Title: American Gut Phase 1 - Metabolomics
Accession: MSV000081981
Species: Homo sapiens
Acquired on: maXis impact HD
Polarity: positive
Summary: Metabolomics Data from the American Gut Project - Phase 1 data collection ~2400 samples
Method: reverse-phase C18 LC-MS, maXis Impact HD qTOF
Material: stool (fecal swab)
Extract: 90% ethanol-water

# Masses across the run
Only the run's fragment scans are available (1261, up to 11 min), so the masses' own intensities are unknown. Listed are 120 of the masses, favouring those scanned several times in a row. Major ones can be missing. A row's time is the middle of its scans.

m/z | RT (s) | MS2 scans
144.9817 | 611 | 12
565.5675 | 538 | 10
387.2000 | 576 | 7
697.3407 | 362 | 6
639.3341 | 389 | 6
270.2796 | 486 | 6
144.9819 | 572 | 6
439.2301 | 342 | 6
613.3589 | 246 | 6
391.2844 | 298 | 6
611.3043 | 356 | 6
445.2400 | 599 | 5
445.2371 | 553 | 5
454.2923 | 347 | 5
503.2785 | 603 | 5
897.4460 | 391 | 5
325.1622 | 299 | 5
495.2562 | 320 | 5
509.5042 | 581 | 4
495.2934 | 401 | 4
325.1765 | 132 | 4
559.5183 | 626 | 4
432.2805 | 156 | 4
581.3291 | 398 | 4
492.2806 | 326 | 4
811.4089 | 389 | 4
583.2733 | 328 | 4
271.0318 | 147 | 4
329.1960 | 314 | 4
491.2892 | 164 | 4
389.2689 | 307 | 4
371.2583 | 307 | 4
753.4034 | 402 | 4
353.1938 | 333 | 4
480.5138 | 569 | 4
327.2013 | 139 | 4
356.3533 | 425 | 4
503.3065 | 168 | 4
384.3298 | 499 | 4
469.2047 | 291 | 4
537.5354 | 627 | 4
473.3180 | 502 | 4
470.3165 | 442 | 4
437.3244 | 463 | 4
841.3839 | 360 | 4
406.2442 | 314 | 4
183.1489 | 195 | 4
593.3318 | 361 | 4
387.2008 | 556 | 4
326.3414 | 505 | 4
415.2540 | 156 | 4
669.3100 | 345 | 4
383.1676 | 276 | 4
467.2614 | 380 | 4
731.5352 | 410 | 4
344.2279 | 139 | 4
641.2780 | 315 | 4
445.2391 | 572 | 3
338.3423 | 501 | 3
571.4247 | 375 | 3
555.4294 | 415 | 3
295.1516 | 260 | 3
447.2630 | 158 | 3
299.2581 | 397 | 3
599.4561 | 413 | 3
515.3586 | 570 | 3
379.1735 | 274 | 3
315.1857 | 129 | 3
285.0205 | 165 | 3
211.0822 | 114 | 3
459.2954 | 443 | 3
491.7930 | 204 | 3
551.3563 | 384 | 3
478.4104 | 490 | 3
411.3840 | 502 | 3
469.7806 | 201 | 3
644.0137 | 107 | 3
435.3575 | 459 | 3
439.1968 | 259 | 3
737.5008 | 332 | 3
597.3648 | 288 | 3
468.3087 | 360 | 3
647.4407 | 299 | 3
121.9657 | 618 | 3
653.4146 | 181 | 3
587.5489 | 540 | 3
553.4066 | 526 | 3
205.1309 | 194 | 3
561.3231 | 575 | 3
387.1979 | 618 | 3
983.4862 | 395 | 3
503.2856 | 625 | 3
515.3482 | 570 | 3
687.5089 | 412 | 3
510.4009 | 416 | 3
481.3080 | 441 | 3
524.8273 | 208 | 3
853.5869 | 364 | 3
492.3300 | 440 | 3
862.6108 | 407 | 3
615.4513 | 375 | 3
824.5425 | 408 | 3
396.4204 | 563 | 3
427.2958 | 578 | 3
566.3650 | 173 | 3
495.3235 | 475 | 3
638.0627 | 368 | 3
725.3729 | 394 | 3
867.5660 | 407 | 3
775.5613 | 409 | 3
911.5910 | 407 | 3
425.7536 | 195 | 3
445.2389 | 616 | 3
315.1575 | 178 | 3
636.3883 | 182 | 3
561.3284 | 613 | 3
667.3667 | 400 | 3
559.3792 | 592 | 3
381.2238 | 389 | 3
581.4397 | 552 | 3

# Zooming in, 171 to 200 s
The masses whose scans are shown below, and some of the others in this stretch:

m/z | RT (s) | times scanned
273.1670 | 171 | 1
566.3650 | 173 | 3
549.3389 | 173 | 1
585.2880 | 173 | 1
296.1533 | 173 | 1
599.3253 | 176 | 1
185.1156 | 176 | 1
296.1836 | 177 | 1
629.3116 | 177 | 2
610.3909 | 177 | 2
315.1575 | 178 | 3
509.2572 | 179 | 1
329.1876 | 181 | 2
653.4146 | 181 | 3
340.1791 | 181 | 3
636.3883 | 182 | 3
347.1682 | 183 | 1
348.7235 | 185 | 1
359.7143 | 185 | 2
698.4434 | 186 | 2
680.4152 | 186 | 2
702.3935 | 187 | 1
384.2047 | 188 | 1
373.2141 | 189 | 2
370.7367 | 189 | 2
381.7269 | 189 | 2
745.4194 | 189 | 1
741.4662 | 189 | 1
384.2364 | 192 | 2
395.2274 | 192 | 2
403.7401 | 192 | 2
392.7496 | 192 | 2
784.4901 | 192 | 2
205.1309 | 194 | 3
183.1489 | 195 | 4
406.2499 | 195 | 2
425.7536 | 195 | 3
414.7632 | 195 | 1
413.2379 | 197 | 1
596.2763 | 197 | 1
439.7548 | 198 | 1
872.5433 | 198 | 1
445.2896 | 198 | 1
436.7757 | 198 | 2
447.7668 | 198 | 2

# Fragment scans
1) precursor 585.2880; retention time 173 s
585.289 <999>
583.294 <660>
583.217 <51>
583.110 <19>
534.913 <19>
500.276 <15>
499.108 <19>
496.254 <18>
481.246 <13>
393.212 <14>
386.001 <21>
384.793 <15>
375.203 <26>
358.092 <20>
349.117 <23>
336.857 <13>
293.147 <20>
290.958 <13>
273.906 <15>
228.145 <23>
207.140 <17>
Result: Best ion formula, uncertain: C24H50KO13+. A better scan would help confirm this.

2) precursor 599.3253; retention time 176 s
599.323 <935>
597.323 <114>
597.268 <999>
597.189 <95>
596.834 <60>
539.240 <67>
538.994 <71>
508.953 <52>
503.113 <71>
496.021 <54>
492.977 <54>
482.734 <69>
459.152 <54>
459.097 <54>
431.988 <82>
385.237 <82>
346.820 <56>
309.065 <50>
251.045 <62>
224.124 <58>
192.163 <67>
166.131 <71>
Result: Best ion formula, uncertain: C25H52NaO14+. Another ion of the same compound would help confirm this.

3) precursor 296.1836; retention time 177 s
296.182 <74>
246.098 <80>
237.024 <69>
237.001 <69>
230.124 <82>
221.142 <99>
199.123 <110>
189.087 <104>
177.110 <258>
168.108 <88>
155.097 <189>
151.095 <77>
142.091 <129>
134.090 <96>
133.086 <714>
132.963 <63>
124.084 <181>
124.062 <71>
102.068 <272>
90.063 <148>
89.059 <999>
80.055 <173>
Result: Fragments with one fitting formula: 133.086 C6H13O3+, 89.059 C4H9O2+. Commonly read as 133.086 (polyethylene glycol unit), 89.059 (polyethylene glycol unit), though other structures fit. No formula scored well. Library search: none.

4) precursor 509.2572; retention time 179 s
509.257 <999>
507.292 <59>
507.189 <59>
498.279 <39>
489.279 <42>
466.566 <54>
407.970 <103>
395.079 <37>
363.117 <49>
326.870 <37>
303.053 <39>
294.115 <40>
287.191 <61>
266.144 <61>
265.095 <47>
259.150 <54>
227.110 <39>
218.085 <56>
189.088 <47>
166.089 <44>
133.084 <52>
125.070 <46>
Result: Best ion formula, uncertain: C21H42NaO12+. Another ion of the same compound would help confirm this.

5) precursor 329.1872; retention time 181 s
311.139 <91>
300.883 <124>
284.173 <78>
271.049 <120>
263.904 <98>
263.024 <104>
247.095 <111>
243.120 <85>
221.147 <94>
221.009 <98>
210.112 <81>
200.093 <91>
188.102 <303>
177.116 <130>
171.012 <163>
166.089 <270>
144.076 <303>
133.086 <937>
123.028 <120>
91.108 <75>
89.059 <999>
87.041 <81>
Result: Fragments with one fitting formula: 133.086 C6H13O3+, 89.059 C4H9O2+. Commonly read as 133.086 (polyethylene glycol unit), 89.059 (polyethylene glycol unit), though other structures fit. No formula scored well. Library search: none.

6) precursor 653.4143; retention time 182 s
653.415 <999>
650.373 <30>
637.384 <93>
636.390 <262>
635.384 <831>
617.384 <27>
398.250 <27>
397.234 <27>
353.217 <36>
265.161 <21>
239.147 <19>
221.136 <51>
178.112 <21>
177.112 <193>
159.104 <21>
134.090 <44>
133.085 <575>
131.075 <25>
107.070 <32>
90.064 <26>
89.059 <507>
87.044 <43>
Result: Fragments with one fitting formula: 89.059 C4H9O2+, 87.044 C4H7O2+. Commonly read as 89.059 (polyethylene glycol unit), though other structures fit. No formula scored well. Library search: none.

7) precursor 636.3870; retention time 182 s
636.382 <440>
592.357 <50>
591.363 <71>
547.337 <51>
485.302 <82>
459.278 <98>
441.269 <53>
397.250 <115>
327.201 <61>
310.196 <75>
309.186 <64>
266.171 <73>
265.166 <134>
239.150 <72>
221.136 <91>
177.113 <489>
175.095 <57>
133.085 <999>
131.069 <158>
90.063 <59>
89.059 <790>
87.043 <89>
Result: Fragments with one fitting formula: 89.059 C4H9O2+, 87.043 C4H7O2+. Commonly read as 89.059 (polyethylene glycol unit), though other structures fit. No formula scored well. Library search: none.

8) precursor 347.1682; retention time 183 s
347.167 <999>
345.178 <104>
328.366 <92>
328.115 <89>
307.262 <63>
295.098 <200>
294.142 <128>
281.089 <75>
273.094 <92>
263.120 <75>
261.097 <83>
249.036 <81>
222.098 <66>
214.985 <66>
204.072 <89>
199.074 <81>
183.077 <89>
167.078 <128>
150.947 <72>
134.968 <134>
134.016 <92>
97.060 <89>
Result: Best ion formula, uncertain: C14H28NaO8+. Another ion of the same compound would help confirm this.

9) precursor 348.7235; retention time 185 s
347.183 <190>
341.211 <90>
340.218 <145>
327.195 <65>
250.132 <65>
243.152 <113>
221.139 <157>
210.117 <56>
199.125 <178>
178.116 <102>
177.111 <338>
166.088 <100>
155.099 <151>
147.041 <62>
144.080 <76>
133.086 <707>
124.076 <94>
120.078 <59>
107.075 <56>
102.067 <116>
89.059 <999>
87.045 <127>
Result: Fragments with one fitting formula: 144.080 C10H10N+, 133.086 C6H13O3+, 124.076 C7H10NO+, 89.059 C4H9O2+, 87.045 C4H7O2+. Commonly read as 133.086 (polyethylene glycol unit), 89.059 (polyethylene glycol unit), though other structures fit. No formula scored well. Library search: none.

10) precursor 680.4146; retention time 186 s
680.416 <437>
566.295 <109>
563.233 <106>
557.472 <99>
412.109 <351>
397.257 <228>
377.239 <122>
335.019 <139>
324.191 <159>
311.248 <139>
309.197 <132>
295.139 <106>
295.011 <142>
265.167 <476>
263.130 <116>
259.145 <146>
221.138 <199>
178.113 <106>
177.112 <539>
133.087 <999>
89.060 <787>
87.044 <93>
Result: Fragments with one fitting formula: 89.060 C4H9O2+, 87.044 C4H7O2+. Commonly read as 89.060 (polyethylene glycol unit), though other structures fit. No formula scored well. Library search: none.

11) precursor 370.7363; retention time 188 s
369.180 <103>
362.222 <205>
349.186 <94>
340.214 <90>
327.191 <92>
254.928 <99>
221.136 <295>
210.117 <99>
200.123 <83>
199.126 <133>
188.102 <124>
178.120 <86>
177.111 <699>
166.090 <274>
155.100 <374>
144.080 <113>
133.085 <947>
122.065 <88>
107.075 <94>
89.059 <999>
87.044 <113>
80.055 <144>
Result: Fragments with one fitting formula: 144.080 C10H10N+, 89.059 C4H9O2+, 87.044 C4H7O2+. Commonly read as 89.059 (polyethylene glycol unit), though other structures fit. No formula scored well. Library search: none.

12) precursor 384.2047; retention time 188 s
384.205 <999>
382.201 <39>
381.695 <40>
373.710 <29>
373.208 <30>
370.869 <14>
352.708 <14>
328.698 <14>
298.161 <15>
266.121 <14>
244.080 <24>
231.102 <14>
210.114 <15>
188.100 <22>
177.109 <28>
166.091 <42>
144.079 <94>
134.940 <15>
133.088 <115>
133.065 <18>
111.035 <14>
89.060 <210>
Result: Fragments with one fitting formula: 89.060 C4H9O2+. Commonly read as 89.060 (polyethylene glycol unit), though other structures fit. No formula scored well. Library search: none.

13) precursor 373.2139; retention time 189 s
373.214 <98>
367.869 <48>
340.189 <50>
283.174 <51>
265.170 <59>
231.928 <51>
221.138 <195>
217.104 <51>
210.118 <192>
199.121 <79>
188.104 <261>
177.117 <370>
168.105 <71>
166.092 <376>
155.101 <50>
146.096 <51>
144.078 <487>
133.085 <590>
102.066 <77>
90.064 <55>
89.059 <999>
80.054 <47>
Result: Likely magnesium adduct ion: MgC11H33N4O8+.

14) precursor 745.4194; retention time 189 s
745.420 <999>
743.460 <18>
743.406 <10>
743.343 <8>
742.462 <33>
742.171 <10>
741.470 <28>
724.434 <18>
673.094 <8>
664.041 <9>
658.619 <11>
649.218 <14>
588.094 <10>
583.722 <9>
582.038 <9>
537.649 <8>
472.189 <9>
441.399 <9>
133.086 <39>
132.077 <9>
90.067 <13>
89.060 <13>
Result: Best ion formula, uncertain: C32H66NaO17+. A better scan would help confirm this.

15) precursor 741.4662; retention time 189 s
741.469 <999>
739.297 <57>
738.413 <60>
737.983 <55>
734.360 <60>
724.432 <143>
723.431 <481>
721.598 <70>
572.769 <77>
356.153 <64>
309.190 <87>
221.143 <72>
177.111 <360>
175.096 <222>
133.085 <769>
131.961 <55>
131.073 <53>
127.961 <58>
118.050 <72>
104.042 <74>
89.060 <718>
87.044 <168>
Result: Fragments with one fitting formula: 118.050 C4H8NO3+, 89.060 C4H9O2+, 87.044 C4H7O2+. Commonly read as 89.060 (polyethylene glycol unit), though other structures fit. No formula scored well. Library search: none.

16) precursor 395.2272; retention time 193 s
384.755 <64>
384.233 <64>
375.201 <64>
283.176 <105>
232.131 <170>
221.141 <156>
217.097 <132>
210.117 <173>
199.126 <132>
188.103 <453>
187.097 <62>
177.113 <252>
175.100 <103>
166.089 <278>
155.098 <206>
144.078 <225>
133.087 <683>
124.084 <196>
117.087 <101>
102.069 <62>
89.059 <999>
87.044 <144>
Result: Fragments with one fitting formula: 89.059 C4H9O2+, 87.044 C4H7O2+. Commonly read as 89.059 (polyethylene glycol unit), though other structures fit. No formula scored well. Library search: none.

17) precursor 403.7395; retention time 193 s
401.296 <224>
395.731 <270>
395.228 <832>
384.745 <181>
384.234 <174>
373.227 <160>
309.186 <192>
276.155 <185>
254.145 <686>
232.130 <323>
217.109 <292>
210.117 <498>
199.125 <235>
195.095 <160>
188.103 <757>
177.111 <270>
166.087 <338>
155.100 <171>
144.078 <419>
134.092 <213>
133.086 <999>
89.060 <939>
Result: Fragments with one fitting formula: 133.086 C6H13O3+, 89.060 C4H9O2+. Commonly read as 133.086 (polyethylene glycol unit), 89.060 (polyethylene glycol unit), though other structures fit. No formula scored well. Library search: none.

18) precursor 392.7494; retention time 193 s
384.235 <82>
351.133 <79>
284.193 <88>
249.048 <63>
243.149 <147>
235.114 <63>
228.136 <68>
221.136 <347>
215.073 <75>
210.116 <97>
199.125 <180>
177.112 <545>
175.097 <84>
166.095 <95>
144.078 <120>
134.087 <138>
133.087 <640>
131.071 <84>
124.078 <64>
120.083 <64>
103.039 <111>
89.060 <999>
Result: Fragments with one fitting formula: 103.039 C4H7O3+, 89.060 C4H9O2+. Commonly read as 89.060 (polyethylene glycol unit), though other structures fit. No formula scored well. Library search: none.

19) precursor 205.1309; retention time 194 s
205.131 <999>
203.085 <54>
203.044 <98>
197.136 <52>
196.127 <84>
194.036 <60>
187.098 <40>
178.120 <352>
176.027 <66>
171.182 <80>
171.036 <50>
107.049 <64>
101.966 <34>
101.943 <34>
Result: The ion is C10H18N2NaO+. A better scan would help confirm this.

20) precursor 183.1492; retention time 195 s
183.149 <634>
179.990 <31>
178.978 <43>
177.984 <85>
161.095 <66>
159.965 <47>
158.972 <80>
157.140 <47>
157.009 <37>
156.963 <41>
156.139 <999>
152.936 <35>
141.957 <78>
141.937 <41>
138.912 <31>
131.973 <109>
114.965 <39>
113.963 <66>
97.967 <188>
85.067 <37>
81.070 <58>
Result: C10H19N2O+; most likely C10H18N2O as [M+H]+. No structure assigned. A better scan would help confirm this.
Fragment ions:
81.070 C6H9+
156.139 C9H18NO+ (loss of HCN)
183.149 precursor

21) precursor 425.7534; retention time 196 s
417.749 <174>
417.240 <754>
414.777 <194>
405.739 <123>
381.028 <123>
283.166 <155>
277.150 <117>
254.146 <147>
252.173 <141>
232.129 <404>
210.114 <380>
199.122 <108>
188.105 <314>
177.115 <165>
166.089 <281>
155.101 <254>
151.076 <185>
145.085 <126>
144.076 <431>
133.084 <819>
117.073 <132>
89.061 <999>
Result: Fragments with one fitting formula: 151.076 C9H11O2+, 144.076 C5H10N3O2+, 89.061 C4H9O2+. Commonly read as 89.061 (polyethylene glycol unit), though other structures fit. No formula scored well. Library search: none.

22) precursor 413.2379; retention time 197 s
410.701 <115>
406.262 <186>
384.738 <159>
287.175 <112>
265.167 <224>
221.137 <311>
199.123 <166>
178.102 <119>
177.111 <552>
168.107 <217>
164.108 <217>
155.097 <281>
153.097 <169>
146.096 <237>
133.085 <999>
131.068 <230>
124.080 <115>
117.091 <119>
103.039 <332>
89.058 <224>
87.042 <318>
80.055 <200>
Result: Best ion formula, uncertain: C18H37O10+. Much of the strong signal is not assigned to this ion.

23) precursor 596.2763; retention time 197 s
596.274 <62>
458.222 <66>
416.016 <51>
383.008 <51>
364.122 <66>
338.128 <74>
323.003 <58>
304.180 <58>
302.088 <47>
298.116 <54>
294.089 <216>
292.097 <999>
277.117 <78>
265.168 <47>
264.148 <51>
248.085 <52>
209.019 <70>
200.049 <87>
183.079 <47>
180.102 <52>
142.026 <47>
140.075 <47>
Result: Best ion formula, uncertain: C35H38N3O6+.
Fragment ions:
180.102 C10H14NO2+
183.079 C13H11O+
209.019 C8H5N2O5+
264.148 C17H18N3+
265.168 C18H21N2+
277.117 C14H17N2O4+
292.097 C18H14NO3+
304.180 C20H22N3+
338.128 C22H16N3O+
458.222 C31H28N3O+
596.274 precursor

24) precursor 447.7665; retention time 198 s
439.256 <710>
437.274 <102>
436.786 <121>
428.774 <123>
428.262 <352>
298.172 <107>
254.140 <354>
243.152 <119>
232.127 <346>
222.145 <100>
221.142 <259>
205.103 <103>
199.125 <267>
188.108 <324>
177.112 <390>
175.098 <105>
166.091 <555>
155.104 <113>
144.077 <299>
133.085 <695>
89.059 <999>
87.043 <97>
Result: Fragments with one fitting formula: 89.059 C4H9O2+, 87.043 C4H7O2+. Commonly read as 89.059 (polyethylene glycol unit), though other structures fit. No formula scored well. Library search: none.

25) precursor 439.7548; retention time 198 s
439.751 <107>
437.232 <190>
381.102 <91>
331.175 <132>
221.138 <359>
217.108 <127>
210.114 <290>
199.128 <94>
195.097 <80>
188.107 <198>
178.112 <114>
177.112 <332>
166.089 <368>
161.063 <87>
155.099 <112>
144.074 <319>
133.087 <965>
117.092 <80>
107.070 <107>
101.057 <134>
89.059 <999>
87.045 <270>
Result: Fragments with one fitting formula: 107.070 C4H11O3+, 89.059 C4H9O2+. Commonly read as 89.059 (polyethylene glycol unit), though other structures fit. No formula scored well. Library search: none.

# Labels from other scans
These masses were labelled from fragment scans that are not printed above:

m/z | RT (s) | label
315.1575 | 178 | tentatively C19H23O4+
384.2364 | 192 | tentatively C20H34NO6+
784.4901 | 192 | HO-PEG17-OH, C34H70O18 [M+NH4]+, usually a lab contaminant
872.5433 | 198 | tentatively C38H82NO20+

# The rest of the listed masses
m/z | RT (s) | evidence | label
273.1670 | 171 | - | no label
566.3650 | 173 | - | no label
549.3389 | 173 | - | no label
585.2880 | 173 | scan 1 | tentatively C24H50KO13+, in a PEG-type series, so probably a contaminant
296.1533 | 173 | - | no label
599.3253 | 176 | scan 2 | tentatively C25H52NaO14+
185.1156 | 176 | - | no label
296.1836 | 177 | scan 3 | no label
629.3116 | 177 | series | likely a PEG-type polymer or detergent, one of a series with steps of C2H4O
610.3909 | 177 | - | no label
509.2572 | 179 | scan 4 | tentatively C21H42NaO12+
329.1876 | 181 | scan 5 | no label
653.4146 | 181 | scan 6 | no label
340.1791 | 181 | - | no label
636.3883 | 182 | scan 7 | no label
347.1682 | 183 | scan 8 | tentatively C14H28NaO8+
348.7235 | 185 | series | likely a PEG-type polymer or detergent, one of a series with steps of C2H4O
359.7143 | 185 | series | likely a PEG-type polymer or detergent, one of a series with steps of C2H4O
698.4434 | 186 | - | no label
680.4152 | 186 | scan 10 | no label
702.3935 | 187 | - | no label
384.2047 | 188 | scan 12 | no label
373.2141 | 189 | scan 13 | probably a magnesium adduct ion
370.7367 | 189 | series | likely a PEG-type polymer or detergent, one of a series with steps of C2H4O
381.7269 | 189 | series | likely a PEG-type polymer or detergent, one of a series with steps of C2H4O
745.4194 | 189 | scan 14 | tentatively C32H66NaO17+
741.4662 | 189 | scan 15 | no label
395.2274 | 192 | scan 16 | no label
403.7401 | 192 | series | likely a PEG-type polymer or detergent, one of a series with steps of C2H4O
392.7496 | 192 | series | likely a PEG-type polymer or detergent, one of a series with steps of C2H4O
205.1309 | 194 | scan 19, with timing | probably [M+Na]+ of the molecule that gives 183.1489 (C10H18N2O)
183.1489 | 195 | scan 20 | probably C10H18N2O [M+H]+
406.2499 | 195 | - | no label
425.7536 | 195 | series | likely a PEG-type polymer or detergent, one of a series with steps of C2H4O
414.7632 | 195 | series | likely a PEG-type polymer or detergent, one of a series with steps of C2H4O
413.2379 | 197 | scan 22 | tentatively C18H37O10+ (the spectrum may be mixed)
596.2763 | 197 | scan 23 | tentatively C35H38N3O6+
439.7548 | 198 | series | likely a PEG-type polymer or detergent, one of a series with steps of C2H4O
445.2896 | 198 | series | likely a PEG-type polymer or detergent, one of a series with steps of C2H4O
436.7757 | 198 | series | likely a PEG-type polymer or detergent, one of a series with steps of C2H4O
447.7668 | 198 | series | likely a PEG-type polymer or detergent, one of a series with steps of C2H4O

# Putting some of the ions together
- At 195 s, 2 masses probably come from one molecule, C10H18N2O: 183.1489 [M+H]+ and 205.1309 [M+Na]+.